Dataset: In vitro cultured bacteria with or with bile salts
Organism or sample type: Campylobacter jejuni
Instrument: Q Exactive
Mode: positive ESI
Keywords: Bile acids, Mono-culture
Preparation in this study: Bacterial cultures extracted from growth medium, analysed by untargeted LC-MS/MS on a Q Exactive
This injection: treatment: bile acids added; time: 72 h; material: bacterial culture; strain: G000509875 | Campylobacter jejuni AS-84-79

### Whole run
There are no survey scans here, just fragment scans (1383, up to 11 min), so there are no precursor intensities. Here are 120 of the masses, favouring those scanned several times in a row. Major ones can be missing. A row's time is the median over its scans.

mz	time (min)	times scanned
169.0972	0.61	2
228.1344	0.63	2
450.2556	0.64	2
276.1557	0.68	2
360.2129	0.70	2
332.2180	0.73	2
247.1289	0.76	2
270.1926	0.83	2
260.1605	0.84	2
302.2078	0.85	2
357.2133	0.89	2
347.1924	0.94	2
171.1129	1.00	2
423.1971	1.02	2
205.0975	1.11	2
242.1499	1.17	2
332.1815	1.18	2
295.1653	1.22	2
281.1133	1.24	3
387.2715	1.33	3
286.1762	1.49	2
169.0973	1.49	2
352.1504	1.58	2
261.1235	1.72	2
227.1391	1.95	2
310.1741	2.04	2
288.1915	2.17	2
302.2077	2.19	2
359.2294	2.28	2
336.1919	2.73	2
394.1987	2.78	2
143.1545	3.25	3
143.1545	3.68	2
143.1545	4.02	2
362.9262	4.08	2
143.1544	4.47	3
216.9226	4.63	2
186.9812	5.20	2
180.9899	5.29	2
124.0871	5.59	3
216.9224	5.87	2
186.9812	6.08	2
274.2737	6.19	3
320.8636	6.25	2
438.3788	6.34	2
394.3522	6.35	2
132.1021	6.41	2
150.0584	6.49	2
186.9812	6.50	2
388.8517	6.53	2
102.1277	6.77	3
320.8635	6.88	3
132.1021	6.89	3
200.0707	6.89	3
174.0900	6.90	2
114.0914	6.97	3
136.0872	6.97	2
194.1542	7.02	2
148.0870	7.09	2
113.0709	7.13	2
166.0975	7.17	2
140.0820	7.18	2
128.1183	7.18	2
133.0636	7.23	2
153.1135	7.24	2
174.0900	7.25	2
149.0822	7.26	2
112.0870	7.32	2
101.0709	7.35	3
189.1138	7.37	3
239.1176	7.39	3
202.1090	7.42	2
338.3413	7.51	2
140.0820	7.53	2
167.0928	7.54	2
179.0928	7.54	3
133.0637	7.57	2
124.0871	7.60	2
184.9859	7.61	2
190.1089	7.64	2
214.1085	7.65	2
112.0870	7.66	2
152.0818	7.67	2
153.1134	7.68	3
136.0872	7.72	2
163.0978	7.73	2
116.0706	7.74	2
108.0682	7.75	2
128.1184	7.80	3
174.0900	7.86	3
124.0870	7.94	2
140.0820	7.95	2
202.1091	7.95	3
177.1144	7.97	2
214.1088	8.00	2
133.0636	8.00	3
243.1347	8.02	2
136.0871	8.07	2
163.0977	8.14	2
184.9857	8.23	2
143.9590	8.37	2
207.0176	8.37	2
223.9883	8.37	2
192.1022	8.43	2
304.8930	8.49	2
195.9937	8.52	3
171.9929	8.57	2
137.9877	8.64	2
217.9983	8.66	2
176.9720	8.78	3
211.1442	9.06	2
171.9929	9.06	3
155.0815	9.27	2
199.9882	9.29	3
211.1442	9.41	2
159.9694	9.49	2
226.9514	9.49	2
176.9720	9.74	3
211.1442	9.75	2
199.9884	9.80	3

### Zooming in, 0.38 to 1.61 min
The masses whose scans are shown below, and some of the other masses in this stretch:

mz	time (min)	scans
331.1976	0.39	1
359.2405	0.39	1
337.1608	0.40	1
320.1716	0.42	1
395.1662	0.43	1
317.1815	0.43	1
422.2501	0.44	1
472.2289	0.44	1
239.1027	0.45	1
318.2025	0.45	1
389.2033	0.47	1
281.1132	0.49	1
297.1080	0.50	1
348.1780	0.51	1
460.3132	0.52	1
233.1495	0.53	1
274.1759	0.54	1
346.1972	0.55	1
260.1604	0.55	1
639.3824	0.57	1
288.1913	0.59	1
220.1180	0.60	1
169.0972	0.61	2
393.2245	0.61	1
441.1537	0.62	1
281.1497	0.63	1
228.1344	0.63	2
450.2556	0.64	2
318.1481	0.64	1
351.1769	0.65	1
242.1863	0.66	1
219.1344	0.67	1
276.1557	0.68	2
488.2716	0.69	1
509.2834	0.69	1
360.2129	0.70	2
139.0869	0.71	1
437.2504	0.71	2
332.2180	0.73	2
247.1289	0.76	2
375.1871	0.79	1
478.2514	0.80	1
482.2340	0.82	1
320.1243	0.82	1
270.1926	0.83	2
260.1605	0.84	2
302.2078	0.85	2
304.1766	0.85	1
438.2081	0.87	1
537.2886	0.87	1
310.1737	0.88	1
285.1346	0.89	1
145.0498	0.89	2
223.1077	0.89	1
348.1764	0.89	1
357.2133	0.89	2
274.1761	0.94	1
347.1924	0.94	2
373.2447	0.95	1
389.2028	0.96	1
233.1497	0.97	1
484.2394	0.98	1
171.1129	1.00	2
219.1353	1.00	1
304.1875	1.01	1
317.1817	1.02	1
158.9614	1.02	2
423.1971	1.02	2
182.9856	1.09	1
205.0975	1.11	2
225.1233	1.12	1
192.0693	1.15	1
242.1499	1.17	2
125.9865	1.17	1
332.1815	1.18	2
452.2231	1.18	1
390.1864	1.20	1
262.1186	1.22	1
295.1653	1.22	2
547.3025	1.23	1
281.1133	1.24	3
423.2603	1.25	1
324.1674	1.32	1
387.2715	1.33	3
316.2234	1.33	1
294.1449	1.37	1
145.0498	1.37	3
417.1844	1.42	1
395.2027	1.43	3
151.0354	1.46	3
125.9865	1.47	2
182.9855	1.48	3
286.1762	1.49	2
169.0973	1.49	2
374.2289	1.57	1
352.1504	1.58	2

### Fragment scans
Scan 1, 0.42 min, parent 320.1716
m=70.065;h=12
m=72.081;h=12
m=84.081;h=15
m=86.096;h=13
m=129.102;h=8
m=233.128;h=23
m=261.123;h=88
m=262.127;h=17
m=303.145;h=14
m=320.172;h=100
Tentatively N=C(N)NCCCC1NC(=O)C(Cc2ccc(O)cc2)NC1=O or a related isomer (C15H21N5O3, [M+H]+).
Peaks:
320.172: precursor
303.145: C15H19N4O3+
261.123: C14H17N2O3+
233.128: C13H17N2O2+
129.102: C6H13N2O+
86.096: C5H12N+
84.081: C5H10N+
72.081: C4H10N+
70.065: C4H8N+

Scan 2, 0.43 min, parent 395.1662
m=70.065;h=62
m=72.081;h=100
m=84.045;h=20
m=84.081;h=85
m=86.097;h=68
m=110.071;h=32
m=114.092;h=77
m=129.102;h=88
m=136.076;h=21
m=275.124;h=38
Ion formula probably C15H27N2O10+.
Peaks:
275.124: C11H19N2O6+
136.076: C8H10NO+
129.102: C6H13N2O+
114.092: C6H12NO+
86.097: C5H12N+
84.081: C5H10N+
84.045: C4H6NO+
72.081: C4H10N+
70.065: C4H8N+
Ranked candidates for C15H26N2O10 [M+H]+:
0.20 CC(C)C(NCC1(O)OCC(O)C(O)C1O)C(=O)NC(CC(=O)O)C(=O)O
0.04 CC(C)C(NC(=O)C(N)CC(=O)OC1OC(CO)C(O)C(O)C1O)C(=O)O (in silico)
0.76 other

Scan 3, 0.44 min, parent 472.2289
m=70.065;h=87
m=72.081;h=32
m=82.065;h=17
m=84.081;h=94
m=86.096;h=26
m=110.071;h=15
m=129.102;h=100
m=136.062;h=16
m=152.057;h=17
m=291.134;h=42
By mass alone: 136.062 C5H6N5+, 129.102 C6H13N2O+, 110.071 C5H8N3+, 86.096 C5H12N+, 84.081 C5H10N+, 82.065 C5H8N+, 72.081 C4H10N+, 70.065 C4H8N+. No confident formula. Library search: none.

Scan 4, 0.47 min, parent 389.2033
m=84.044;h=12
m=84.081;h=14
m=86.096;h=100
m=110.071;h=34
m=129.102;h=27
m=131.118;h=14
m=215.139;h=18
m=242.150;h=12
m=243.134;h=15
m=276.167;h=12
Ion C16H29N4O7+, likely [M+H]+ of C16H28N4O7; structure open.
Peaks:
243.134: C11H19N2O4+
242.150: C11H20N3O3+
215.139: C10H19N2O3+
131.118: C6H15N2O+
129.102: C6H13N2O+
110.071: C5H8N3+
86.096: C5H12N+
84.081: C5H10N+
84.044: C4H6NO+
Ranked candidates for C16H28N4O7 [M+H]+:
0.06 Ile-Gln-Glu, CCC(C)C(N)C(=O)NC(CCC(N)=O)C(=O)NC(CCC(=O)O)C(=O)O
0.04 Leu-Gln-Glu, CC(C)CC(N)C(=O)NC(CCC(N)=O)C(=O)NC(CCC(=O)O)C(=O)O
0.03 Ile-Glu-Gln, CCC(C)C(N)C(=O)NC(CCC(=O)O)C(=O)NC(CCC(N)=O)C(=O)O
0.87 other

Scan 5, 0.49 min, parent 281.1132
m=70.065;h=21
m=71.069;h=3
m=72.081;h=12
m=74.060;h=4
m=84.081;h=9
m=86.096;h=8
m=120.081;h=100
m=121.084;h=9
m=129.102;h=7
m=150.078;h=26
[M+H]+ of C13H16N2O5; probably H-phe-asp-oh, NC(Cc1ccccc1)C(=O)NC(CC(=O)O)C(=O)O or a near isomer. Class: Carboxylic acids and derivatives.
Peaks:
129.102: C6H13N2O+
120.081: C8H10N+
86.096: C5H12N+
84.081: C5H10N+
72.081: C4H10N+
70.065: C4H8N+

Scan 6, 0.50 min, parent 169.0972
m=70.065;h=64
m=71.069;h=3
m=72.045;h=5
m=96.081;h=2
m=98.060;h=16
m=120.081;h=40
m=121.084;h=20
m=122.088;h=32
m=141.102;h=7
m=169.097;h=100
Ion C8H13N2O2+, likely [M+H]+ of C8H12N2O2; structure open.

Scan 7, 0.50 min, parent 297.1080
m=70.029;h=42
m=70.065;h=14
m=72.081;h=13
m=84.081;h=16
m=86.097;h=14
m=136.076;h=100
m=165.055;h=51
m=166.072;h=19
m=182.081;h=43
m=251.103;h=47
Tentatively NC(CC(=O)NC(Cc1ccc(O)cc1)C(=O)O)C(=O)O (C13H16N2O6, [M+H]+).
Peaks:
251.103: C12H15N2O4+
182.081: C9H12NO3+
165.055: C9H9O3+
136.076: C8H10NO+
86.097: C5H12N+
84.081: C5H10N+
72.081: C4H10N+
70.065: C4H8N+
70.029: C3H4NO+
Ranked candidates for C13H16N2O6 [M+H]+:
0.61 NC(CC(=O)NC(Cc1ccc(O)cc1)C(=O)O)C(=O)O
0.09 Aspartyltyrosine, NC(CC(=O)O)C(=O)NC(Cc1ccc(O)cc1)C(=O)O
0.30 other

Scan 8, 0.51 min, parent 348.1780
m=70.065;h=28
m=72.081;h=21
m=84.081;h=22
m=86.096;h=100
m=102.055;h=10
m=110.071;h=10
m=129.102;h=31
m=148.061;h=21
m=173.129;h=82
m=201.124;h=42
Ion C14H26N3O7+, likely [M+H]+ of C14H25N3O7; structure open. This scan alone may not settle the call.
Peaks:
201.124: C9H17N2O3+
173.129: C8H17N2O2+
148.061: C5H10NO4+
129.102: C6H13N2O+
110.071: C5H8N3+
102.055: C4H8NO2+
86.096: C5H12N+
84.081: C5H10N+
72.081: C4H10N+
70.065: C4H8N+
Ranked candidates for C14H25N3O7 [M+H]+:
0.12 Leu-Ser-Glu, CC(C)CC(N)C(=O)NC(CO)C(=O)NC(CCC(=O)O)C(=O)O
0.88 other

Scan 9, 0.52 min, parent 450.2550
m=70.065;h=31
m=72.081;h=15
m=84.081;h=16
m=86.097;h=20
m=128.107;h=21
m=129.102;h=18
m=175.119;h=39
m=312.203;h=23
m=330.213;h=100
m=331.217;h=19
Ion C18H36N5O8+, likely [M+H]+ of C18H35N5O8; structure open.
Peaks:
330.213: C14H28N5O4+
175.119: C6H15N4O2+
129.102: C6H13N2O+
128.107: C7H14NO+
86.097: C5H12N+
84.081: C5H10N+
72.081: C4H10N+
70.065: C4H8N+

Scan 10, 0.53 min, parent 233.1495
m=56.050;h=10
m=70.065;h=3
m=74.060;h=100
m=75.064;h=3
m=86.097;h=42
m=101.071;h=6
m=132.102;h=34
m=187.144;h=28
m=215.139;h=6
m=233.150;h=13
Ion C10H21N2O4+, likely [M+H]+ of C10H20N2O4; structure open. Class: Carboxylic acids and derivatives.
Peaks:
233.150: precursor
215.139: C10H19N2O3+
187.144: C9H19N2O2+
132.102: C6H14NO2+
101.071: C4H9N2O+
86.097: C5H12N+
74.060: C3H8NO+
56.050: C3H6N+

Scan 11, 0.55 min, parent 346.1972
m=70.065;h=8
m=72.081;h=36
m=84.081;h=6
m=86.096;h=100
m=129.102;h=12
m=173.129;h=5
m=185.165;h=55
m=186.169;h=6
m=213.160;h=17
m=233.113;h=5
Ion C15H28N3O6+, likely [M+H]+ of C15H27N3O6; structure open.
Peaks:
233.113: C9H17N2O5+
213.160: C11H21N2O2+
185.165: C10H21N2O+
173.129: C8H17N2O2+
129.102: C6H13N2O+
86.096: C5H12N+
84.081: C5H10N+
72.081: C4H10N+
70.065: C4H8N+
Ranked candidates for C15H27N3O6 [M+H]+:
0.11 Val-Leu-Asp, CC(C)CC(NC(=O)C(N)C(C)C)C(=O)NC(CC(=O)O)C(=O)O
0.05 Val-Ile-Asp, CCC(C)C(NC(=O)C(N)C(C)C)C(=O)NC(CC(=O)O)C(=O)O
0.03 Leu-Val-Asp, CC(C)CC(N)C(=O)NC(C(=O)NC(CC(=O)O)C(=O)O)C(C)C
0.81 other

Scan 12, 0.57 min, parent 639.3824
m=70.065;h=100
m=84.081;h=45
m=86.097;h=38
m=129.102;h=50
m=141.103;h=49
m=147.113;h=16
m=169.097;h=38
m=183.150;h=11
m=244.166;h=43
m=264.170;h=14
Tentatively CC(C)CC(NC(=O)C1CCCN1C(=O)C(C)N)C(=O)NC(CC(N)=O)C(=O)N1CCCC1C(=O)NC(CCCCN)C(=O)O or a related isomer (C29H50N8O8, [M+H]+).
Peaks:
264.170: C14H22N3O2+
244.166: C11H22N3O3+
183.150: C10H19N2O+
169.097: C8H13N2O2+
147.113: C6H15N2O2+
141.103: C7H13N2O+
129.102: C6H13N2O+
86.097: C5H12N+
84.081: C5H10N+
70.065: C4H8N+
Ranked candidates for C29H50N8O8 [M+H]+:
0.35 CC(C)CC(NC(=O)C1CCCN1C(=O)C(C)N)C(=O)NC(CC(N)=O)C(=O)N1CCCC1C(=O)NC(CCCCN)C(=O)O
0.65 other

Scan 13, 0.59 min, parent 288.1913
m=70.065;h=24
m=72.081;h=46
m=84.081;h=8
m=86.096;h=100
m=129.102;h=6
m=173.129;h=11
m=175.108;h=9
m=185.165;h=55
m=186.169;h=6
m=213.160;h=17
Tentatively Ile-Val-Gly, CCC(C)C(N)C(=O)NC(C(=O)NCC(=O)O)C(C)C or a related isomer (C13H25N3O4, [M+H]+).
Peaks:
213.160: C11H21N2O2+
185.165: C10H21N2O+
175.108: C7H15N2O3+
173.129: C8H17N2O2+
129.102: C6H13N2O+
86.096: C5H12N+
84.081: C5H10N+
72.081: C4H10N+
70.065: C4H8N+
Ranked candidates for C13H25N3O4 [M+H]+:
0.43 Ile-Val-Gly, CCC(C)C(N)C(=O)NC(C(=O)NCC(=O)O)C(C)C
0.04 Val-Ile-Gly, CCC(C)C(NC(=O)C(N)C(C)C)C(=O)NCC(=O)O
0.53 other

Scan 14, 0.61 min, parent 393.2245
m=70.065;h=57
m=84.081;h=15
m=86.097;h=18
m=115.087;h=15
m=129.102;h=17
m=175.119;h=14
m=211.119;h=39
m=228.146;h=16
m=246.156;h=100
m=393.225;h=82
Tentatively Ala-Arg-Phe, CC(N)C(=O)NC(CCCN=C(N)N)C(=O)NC(Cc1ccccc1)C(=O)O or a related isomer (C18H28N6O4, [M+H]+).
Peaks:
393.225: precursor
246.156: C9H20N5O3+
228.146: C9H18N5O2+
211.119: C9H15N4O2+
175.119: C6H15N4O2+
129.102: C6H13N2O+
115.087: C5H11N2O+
86.097: C5H12N+
84.081: C5H10N+
70.065: C4H8N+
Ranked candidates for C18H28N6O4 [M+H]+:
0.18 Ala-Arg-Phe, CC(N)C(=O)NC(CCCN=C(N)N)C(=O)NC(Cc1ccccc1)C(=O)O
0.12 Phe-Ala-Arg, CC(NC(=O)C(N)Cc1ccccc1)C(=O)NC(CCCNC(=N)N)C(=O)O
0.70 other

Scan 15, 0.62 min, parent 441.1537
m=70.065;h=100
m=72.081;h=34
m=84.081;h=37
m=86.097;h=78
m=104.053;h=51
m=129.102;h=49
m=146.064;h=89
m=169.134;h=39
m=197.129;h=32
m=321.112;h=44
By mass alone: 129.102 C6H13N2O+, 86.097 C5H12N+, 84.081 C5H10N+, 72.081 C4H10N+, 70.065 C4H8N+. Candidate ion formulas, none certain: C16H29N2O10S+ 0.12. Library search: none.

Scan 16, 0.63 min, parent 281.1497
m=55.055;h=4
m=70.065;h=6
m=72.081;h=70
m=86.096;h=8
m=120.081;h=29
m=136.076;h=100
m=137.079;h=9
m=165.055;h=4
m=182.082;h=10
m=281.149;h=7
Tentatively Val-Tyr, CC(C)C(N)C(=O)NC(Cc1ccc(O)cc1)C(=O)O or a related isomer (C14H20N2O4, [M+H]+).
Peaks:
281.149: precursor
182.082: C9H12NO3+
165.055: C9H9O3+
136.076: C8H10NO+
120.081: C8H10N+
86.096: C5H12N+
72.081: C4H10N+
70.065: C4H8N+
55.055: C4H7+
Ranked candidates for C14H20N2O4 [M+H]+:
0.22 Val-Tyr, CC(C)C(N)C(=O)NC(Cc1ccc(O)cc1)C(=O)O
0.05 Tyrosyl-Valine, CC(C)C(NC(=O)C(N)Cc1ccc(O)cc1)C(=O)O
0.73 other

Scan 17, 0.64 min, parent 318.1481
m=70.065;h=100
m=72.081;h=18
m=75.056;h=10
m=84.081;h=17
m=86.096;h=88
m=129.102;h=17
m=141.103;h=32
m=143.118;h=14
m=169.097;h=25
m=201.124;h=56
Tentatively Pro-Ala-Met, CSCCC(NC(=O)C(C)NC(=O)C1CCCN1)C(=O)O or a related isomer (C13H23N3O4S, [M+H]+).
Peaks:
201.124: C9H17N2O3+
169.097: C8H13N2O2+
143.118: C7H15N2O+
141.103: C7H13N2O+
129.102: C6H13N2O+
86.096: C5H12N+
84.081: C5H10N+
75.056: C2H7N2O+
72.081: C4H10N+
70.065: C4H8N+

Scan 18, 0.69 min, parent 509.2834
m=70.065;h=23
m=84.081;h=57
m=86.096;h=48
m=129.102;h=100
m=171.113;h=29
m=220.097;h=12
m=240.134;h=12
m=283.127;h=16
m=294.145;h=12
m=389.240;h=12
By mass alone: 129.102 C6H13N2O+, 86.096 C5H12N+, 84.081 C5H10N+, 70.065 C4H8N+. No confident formula. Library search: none.

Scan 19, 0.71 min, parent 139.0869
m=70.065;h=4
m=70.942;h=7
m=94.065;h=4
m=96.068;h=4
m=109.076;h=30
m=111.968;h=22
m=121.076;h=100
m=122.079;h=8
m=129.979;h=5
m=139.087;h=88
Ion C7H11N2O+, likely [M+H]+ of C7H10N2O; structure open.
Peaks:
139.087: precursor
121.076: C7H9N2+
109.076: C6H9N2+
94.065: C6H8N+
70.065: C4H8N+
Ranked candidates for C7H10N2O [M+H]+:
0.08 3-(2-methyl-1H-imidazol-5-yl)prop-2-en-1-ol, Cc1ncc(C=CCO)[nH]1
0.07 3-(5-methyl-1H-imidazol-4-yl)prop-2-en-1-ol, Cc1[nH]cnc1C=CCO
0.85 other

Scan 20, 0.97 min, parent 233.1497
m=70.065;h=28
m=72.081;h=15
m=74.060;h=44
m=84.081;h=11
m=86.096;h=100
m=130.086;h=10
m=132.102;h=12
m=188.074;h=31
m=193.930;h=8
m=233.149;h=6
Ion C10H21N2O4+, likely [M+H]+ of C10H20N2O4; structure open.
Peaks:
233.149: precursor
132.102: C6H14NO2+
130.086: C6H12NO2+
86.096: C5H12N+
84.081: C5H10N+
74.060: C3H8NO+
72.081: C4H10N+
70.065: C4H8N+
Ranked candidates for C10H20N2O4 [M+H]+:
0.07 Threonylleucine, CC(C)CC(NC(=O)C(N)C(C)O)C(=O)O
0.06 Thr-Ile, CCC(C)C(NC(=O)C(N)C(C)O)C(=O)O
0.87 other

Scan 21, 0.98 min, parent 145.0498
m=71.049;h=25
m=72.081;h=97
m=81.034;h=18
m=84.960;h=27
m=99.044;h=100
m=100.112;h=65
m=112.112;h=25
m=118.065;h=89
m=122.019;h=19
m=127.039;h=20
Ion formula C6H9O4+; adduct and structure open. Some main peaks are unassigned, so the spectrum may be mixed.

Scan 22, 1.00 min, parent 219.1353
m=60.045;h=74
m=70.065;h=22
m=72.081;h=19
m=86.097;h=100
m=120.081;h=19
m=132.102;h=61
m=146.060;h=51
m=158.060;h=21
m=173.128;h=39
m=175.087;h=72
Ion C9H19N2O4+, likely [M+H]+ of C9H18N2O4; structure open. This scan alone may not settle the call.
Peaks:
173.128: C8H17N2O2+
132.102: C6H14NO2+
120.081: C8H10N+
86.097: C5H12N+
72.081: C4H10N+
70.065: C4H8N+
60.045: C2H6NO+
Ranked candidates for C9H18N2O4 [M+H]+:
0.25 Serylleucine, CC(C)CC(NC(=O)C(N)CO)C(=O)O
0.10 Ser-Ile, CCC(C)C(NC(=O)C(N)CO)C(=O)O
0.65 other

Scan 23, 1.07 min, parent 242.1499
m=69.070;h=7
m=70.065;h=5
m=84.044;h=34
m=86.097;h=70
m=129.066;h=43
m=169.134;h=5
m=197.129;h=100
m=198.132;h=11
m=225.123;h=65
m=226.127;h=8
Tentatively CC(C)CC1NC(=O)C(CCC(N)=O)NC1=O or a related isomer (C11H19N3O3, [M+H]+).
Peaks:
225.123: C11H17N2O3+
197.129: C10H17N2O2+
169.134: C9H17N2O+
129.066: C5H9N2O2+
86.097: C5H12N+
84.044: C4H6NO+
70.065: C4H8N+
69.070: C5H9+

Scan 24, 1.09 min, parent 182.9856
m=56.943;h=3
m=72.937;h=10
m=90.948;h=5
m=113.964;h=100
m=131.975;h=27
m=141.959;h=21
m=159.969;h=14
Reads as inorganic or metal-containing ion.

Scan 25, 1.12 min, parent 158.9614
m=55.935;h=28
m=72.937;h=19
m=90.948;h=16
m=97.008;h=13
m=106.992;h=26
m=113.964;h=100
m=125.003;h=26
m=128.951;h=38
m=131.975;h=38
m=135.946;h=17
Reads as salt cluster ion.

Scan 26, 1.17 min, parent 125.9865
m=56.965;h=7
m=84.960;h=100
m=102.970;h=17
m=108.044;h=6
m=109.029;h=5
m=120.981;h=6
Probably not a sample metabolite as such: calcium adduct ion, CaC3H4NO2+.

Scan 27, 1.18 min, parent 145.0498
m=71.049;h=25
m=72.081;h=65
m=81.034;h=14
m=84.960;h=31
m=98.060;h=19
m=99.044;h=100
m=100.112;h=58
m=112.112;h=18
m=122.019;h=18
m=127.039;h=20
Ion formula C6H9O4+; adduct and structure open. Some main peaks are unassigned, so the spectrum may be mixed.

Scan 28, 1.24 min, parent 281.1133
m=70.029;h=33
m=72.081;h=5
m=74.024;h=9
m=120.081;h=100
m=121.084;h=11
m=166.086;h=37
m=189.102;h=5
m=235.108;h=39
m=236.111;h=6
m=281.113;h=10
Tentatively beta-aspartyl-phenylalanine, NC(CC(=O)NC(Cc1ccccc1)C(=O)O)C(=O)O (C13H16N2O5, [M+H]+).
Peaks:
281.113: precursor
235.108: C12H15N2O3+
189.102: C11H13N2O+
166.086: C9H12NO2+
120.081: C8H10N+
74.024: C2H4NO2+
72.081: C4H10N+
70.029: C3H4NO+
Ranked candidates for C13H16N2O5 [M+H]+:
0.62 beta-aspartyl-phenylalanine, NC(CC(=O)NC(Cc1ccccc1)C(=O)O)C(=O)O
0.05 Asp-Phe, NC(CC(=O)O)C(=O)NC(Cc1ccccc1)C(=O)O
0.33 other

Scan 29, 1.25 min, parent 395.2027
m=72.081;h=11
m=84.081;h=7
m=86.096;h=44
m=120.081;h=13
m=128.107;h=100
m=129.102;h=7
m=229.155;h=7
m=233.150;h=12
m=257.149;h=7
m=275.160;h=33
Ion formula probably C16H31N2O9+.
Peaks:
275.160: C12H23N2O5+
257.149: C12H21N2O4+
233.150: C10H21N2O4+
229.155: C11H21N2O3+
129.102: C6H13N2O+
128.107: C7H14NO+
120.081: C8H10N+
86.096: C5H12N+
84.081: C5H10N+
72.081: C4H10N+

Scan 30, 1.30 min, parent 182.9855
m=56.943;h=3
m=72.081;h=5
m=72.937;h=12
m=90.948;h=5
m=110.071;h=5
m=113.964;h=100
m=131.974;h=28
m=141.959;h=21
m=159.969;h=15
Reads as inorganic or metal-containing ion.

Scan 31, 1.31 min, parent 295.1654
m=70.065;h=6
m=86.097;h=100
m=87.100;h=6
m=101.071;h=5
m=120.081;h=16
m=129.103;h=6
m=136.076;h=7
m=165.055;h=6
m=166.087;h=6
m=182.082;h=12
Ion C15H23N2O4+, likely [M+H]+ of C15H22N2O4; structure open.
Peaks:
182.082: C9H12NO3+
166.087: C9H12NO2+
165.055: C9H9O3+
136.076: C8H10NO+
129.103: C6H13N2O+
120.081: C8H10N+
101.071: C4H9N2O+
86.097: C5H12N+
70.065: C4H8N+
Ranked candidates for C15H22N2O4 [M+H]+:
0.27 Ile-Tyr, CCC(C)C(N)C(=O)NC(Cc1ccc(O)cc1)C(=O)O
0.11 H-Leu-Tyr-OH, CC(C)CC(N)C(=O)NC(Cc1ccc(O)cc1)C(=O)O
0.62 other

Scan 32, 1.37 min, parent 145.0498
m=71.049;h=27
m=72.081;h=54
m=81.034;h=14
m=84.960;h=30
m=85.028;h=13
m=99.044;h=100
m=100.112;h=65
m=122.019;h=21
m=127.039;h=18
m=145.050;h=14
Ion formula C6H9O4+; adduct and structure open. Some main peaks are unassigned, so the spectrum may be mixed.

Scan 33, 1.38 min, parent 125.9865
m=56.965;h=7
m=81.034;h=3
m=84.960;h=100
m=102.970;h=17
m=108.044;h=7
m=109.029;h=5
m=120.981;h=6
Probably not a sample metabolite as such: calcium adduct ion, CaC3H4NO2+.

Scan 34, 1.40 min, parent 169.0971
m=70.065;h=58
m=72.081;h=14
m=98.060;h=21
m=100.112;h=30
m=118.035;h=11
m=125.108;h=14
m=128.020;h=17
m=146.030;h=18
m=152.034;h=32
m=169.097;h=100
Ion C8H13N2O2+, likely [M+H]+ of C8H12N2O2; structure open.

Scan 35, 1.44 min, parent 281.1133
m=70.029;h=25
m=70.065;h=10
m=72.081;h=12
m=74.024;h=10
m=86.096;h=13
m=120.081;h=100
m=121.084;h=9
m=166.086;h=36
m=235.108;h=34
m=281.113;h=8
Tentatively beta-aspartyl-phenylalanine, NC(CC(=O)NC(Cc1ccccc1)C(=O)O)C(=O)O (C13H16N2O5, [M+H]+).
Peaks:
281.113: precursor
235.108: C12H15N2O3+
166.086: C9H12NO2+
120.081: C8H10N+
86.096: C5H12N+
74.024: C2H4NO2+
72.081: C4H10N+
70.065: C4H8N+
70.029: C3H4NO+
Ranked candidates for C13H16N2O5 [M+H]+:
0.60 beta-aspartyl-phenylalanine, NC(CC(=O)NC(Cc1ccccc1)C(=O)O)C(=O)O
0.05 Asp-Phe, NC(CC(=O)O)C(=O)NC(Cc1ccccc1)C(=O)O
0.35 other

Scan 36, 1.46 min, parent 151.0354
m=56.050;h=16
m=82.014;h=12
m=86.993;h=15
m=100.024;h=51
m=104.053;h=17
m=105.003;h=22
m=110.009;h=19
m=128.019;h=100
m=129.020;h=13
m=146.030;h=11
Probably not a sample metabolite as such: magnesium adduct ion, MgC5H7N2O2+.

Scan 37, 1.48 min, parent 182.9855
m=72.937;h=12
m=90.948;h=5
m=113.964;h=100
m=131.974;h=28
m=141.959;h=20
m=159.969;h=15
Reads as inorganic or metal-containing ion.

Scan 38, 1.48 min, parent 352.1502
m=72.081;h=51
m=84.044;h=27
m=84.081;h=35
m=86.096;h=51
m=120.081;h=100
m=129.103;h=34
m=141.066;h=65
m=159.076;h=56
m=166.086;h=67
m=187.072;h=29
Tentatively Ala-Asp-Phe, CC(N)C(=O)NC(CC(=O)O)C(=O)NC(Cc1ccccc1)C(=O)O or a related isomer (C16H21N3O6, [M+H]+).
Peaks:
187.072: C7H11N2O4+
166.086: C9H12NO2+
159.076: C6H11N2O3+
141.066: C6H9N2O2+
129.103: C6H13N2O+
120.081: C8H10N+
86.096: C5H12N+
84.081: C5H10N+
84.044: C4H6NO+
72.081: C4H10N+

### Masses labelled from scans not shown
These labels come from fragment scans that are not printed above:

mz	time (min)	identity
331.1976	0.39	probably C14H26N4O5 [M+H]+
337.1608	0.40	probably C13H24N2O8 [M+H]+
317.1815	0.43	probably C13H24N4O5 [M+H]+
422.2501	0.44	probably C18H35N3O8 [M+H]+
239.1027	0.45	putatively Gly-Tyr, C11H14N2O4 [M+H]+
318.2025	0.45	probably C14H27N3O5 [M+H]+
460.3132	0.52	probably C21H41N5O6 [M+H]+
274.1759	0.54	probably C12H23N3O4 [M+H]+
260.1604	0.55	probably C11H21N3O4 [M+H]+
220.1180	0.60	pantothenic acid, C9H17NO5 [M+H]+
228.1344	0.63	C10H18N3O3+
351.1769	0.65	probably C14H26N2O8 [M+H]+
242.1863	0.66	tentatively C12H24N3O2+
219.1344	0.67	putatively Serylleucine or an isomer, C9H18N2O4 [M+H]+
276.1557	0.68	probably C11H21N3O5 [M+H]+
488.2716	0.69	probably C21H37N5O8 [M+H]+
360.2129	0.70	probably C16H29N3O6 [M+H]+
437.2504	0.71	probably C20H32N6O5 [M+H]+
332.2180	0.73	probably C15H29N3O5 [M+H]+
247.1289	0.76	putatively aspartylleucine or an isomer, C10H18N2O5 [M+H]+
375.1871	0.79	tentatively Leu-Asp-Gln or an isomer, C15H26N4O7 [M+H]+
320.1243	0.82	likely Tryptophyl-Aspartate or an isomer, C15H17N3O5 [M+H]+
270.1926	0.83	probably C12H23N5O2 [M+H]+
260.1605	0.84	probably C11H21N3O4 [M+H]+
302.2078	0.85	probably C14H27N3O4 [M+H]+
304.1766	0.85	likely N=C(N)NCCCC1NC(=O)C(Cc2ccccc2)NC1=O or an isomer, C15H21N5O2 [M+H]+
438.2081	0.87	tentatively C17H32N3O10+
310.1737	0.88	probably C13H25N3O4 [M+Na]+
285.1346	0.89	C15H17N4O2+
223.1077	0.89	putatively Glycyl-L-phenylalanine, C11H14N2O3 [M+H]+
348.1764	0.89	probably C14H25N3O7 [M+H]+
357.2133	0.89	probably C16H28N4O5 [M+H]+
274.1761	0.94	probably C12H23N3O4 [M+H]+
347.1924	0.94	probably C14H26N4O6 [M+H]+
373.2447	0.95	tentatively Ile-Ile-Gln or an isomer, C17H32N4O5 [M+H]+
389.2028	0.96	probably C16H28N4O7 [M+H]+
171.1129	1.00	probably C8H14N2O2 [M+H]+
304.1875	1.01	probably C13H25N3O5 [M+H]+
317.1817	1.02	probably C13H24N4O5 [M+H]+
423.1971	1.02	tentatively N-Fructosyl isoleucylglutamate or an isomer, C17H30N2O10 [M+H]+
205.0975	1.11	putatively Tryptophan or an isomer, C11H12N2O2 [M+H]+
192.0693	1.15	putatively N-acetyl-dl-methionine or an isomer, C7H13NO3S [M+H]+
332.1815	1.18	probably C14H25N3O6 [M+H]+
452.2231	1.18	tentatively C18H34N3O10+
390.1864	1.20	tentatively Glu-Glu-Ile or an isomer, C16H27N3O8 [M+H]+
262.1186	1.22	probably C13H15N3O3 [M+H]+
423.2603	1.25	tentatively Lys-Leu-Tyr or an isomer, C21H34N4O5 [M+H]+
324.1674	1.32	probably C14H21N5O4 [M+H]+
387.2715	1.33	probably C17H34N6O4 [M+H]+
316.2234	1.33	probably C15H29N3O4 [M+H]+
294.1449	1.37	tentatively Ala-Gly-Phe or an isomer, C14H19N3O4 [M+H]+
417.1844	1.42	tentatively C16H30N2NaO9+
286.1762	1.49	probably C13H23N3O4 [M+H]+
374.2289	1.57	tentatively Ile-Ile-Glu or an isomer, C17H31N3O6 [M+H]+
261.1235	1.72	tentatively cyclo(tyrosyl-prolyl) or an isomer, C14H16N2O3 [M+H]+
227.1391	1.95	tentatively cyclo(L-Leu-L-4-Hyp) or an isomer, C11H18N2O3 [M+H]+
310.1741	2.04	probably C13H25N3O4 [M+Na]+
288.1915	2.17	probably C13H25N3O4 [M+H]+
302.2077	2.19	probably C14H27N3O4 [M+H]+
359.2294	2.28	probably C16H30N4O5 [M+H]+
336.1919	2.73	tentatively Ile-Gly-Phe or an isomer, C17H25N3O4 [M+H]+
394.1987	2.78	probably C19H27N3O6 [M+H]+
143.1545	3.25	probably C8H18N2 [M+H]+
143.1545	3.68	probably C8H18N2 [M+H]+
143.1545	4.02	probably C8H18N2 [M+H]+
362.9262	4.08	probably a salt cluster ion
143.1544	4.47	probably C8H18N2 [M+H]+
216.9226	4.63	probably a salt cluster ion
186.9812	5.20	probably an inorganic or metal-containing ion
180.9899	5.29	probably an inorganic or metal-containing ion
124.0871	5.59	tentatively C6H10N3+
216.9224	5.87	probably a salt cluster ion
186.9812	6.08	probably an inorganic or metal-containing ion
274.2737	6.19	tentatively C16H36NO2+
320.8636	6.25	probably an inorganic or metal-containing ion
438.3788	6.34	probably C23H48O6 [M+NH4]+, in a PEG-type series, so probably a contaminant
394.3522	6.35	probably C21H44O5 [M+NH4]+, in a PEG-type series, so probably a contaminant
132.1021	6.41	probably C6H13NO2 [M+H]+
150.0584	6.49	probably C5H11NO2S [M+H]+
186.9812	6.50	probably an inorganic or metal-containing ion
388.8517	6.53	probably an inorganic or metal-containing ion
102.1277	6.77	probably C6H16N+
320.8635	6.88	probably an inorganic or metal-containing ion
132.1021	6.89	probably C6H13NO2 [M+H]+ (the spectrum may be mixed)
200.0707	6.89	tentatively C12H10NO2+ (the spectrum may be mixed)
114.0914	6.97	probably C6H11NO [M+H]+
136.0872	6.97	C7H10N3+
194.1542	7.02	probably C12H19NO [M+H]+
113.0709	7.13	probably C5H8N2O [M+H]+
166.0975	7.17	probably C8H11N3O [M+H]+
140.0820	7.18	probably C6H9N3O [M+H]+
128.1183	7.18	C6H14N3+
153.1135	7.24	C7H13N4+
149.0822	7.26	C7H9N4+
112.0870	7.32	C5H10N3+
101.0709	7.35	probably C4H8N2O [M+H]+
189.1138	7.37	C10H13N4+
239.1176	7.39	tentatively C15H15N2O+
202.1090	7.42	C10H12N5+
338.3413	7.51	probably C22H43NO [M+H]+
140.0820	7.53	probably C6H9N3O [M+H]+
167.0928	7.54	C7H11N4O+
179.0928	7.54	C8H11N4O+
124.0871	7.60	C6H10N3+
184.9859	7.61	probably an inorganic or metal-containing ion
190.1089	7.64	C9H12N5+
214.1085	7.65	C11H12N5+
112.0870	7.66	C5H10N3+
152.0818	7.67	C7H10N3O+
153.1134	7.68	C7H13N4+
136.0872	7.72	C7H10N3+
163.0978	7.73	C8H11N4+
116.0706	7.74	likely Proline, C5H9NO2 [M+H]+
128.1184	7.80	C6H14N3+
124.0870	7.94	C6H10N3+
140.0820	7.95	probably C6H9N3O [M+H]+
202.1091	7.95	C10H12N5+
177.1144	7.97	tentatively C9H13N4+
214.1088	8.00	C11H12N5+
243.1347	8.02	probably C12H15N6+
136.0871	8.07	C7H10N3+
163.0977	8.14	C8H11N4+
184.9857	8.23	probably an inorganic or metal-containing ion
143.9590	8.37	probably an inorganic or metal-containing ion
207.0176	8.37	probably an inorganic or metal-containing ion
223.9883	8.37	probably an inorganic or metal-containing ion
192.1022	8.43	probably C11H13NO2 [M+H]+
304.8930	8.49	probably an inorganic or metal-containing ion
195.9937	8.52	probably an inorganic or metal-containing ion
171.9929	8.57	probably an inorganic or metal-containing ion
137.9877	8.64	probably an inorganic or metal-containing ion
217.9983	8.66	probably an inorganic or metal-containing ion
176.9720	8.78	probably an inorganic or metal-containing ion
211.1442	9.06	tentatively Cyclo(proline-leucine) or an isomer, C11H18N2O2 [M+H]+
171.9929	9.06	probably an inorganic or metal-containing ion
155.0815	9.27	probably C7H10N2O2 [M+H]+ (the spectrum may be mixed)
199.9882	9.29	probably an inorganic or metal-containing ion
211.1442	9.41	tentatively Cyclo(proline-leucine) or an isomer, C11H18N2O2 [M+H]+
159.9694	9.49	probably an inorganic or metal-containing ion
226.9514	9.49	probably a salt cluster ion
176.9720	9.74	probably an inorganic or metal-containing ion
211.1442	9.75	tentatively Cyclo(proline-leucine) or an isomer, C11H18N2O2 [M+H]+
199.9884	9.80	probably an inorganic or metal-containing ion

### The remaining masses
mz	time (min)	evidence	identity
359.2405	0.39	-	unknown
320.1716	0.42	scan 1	tentatively N=C(N)NCCCC1NC(=O)C(Cc2ccc(O)cc2)NC1=O or an isomer, C15H21N5O3 [M+H]+
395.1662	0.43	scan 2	tentatively C15H27N2O10+
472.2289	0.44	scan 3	unknown
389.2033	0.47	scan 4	probably C16H28N4O7 [M+H]+
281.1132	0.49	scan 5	likely H-phe-asp-oh or an isomer, C13H16N2O5 [M+H]+
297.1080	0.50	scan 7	tentatively NC(CC(=O)NC(Cc1ccc(O)cc1)C(=O)O)C(=O)O, C13H16N2O6 [M+H]+
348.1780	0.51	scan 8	probably C14H25N3O7 [M+H]+
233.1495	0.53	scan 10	probably C10H20N2O4 [M+H]+
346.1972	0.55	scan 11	probably C15H27N3O6 [M+H]+
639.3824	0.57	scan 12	tentatively CC(C)CC(NC(=O)C1CCCN1C(=O)C(C)N)C(=O)NC(CC(N)=O)C(=O)N1CCCC1C(=O)NC(CCCCN)C(=O)O or an isomer, C29H50N8O8 [M+H]+
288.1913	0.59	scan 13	tentatively Ile-Val-Gly or an isomer, C13H25N3O4 [M+H]+
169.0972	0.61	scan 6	probably C8H12N2O2 [M+H]+
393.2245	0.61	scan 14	tentatively Ala-Arg-Phe or an isomer, C18H28N6O4 [M+H]+
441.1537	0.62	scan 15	unknown
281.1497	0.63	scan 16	tentatively Val-Tyr or an isomer, C14H20N2O4 [M+H]+
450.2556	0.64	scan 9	probably C18H35N5O8 [M+H]+
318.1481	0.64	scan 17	tentatively Pro-Ala-Met or an isomer, C13H23N3O4S [M+H]+
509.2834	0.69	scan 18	unknown
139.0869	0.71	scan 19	probably C7H10N2O [M+H]+
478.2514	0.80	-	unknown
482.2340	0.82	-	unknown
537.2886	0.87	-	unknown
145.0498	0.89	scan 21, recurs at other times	probably C6H9O4+ (the spectrum may be mixed) (perhaps background, or a peak's tail)
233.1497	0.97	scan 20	probably C10H20N2O4 [M+H]+
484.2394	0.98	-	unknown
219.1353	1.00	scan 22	probably C9H18N2O4 [M+H]+
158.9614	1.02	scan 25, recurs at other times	probably a salt cluster ion (perhaps background, or a peak's tail)
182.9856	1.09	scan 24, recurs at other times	probably an inorganic or metal-containing ion (perhaps background, or a peak's tail)
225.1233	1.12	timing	probably [M+H-NH3]+ of the molecule that gives 242.1499 (tentatively CC(C)CC1NC(=O)C(CCC(N)=O)NC1=O or an isomer)
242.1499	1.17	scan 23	tentatively CC(C)CC1NC(=O)C(CCC(N)=O)NC1=O or an isomer, C11H19N3O3 [M+H]+
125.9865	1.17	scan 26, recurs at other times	probably a calcium adduct ion (perhaps background, or a peak's tail)
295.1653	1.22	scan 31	probably C15H22N2O4 [M+H]+
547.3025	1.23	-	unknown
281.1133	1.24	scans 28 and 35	tentatively beta-aspartyl-phenylalanine, C13H16N2O5 [M+H]+
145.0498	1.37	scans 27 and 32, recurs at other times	probably C6H9O4+ (the spectrum may be mixed) (perhaps background, or a peak's tail)
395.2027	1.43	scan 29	tentatively C16H31N2O9+
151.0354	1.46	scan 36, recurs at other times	probably a magnesium adduct ion (perhaps background, or a peak's tail)
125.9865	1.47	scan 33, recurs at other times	probably a calcium adduct ion (perhaps background, or a peak's tail)
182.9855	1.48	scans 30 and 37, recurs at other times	probably an inorganic or metal-containing ion (perhaps background, or a peak's tail)
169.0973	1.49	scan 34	probably C8H12N2O2 [M+H]+
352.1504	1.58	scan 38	tentatively Ala-Asp-Phe or an isomer, C16H21N3O6 [M+H]+
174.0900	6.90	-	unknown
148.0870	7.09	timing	probably [M+H-H2O]+ of the molecule that gives 166.0975 (C8H11N3O)
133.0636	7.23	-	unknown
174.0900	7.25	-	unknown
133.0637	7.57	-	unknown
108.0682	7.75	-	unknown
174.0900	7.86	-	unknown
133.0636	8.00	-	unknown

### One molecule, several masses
- At 1.17 min, 2 masses probably come from one molecule, tentatively CC(C)CC1NC(=O)C(CCC(N)=O)NC1=O or an isomer (C11H19N3O3): 242.1499 [M+H]+ and 225.1233 [M+H-NH3]+.
- At 7.17 min, 2 masses probably come from one molecule, C8H11N3O: 166.0975 [M+H]+ and 148.0870 [M+H-H2O]+.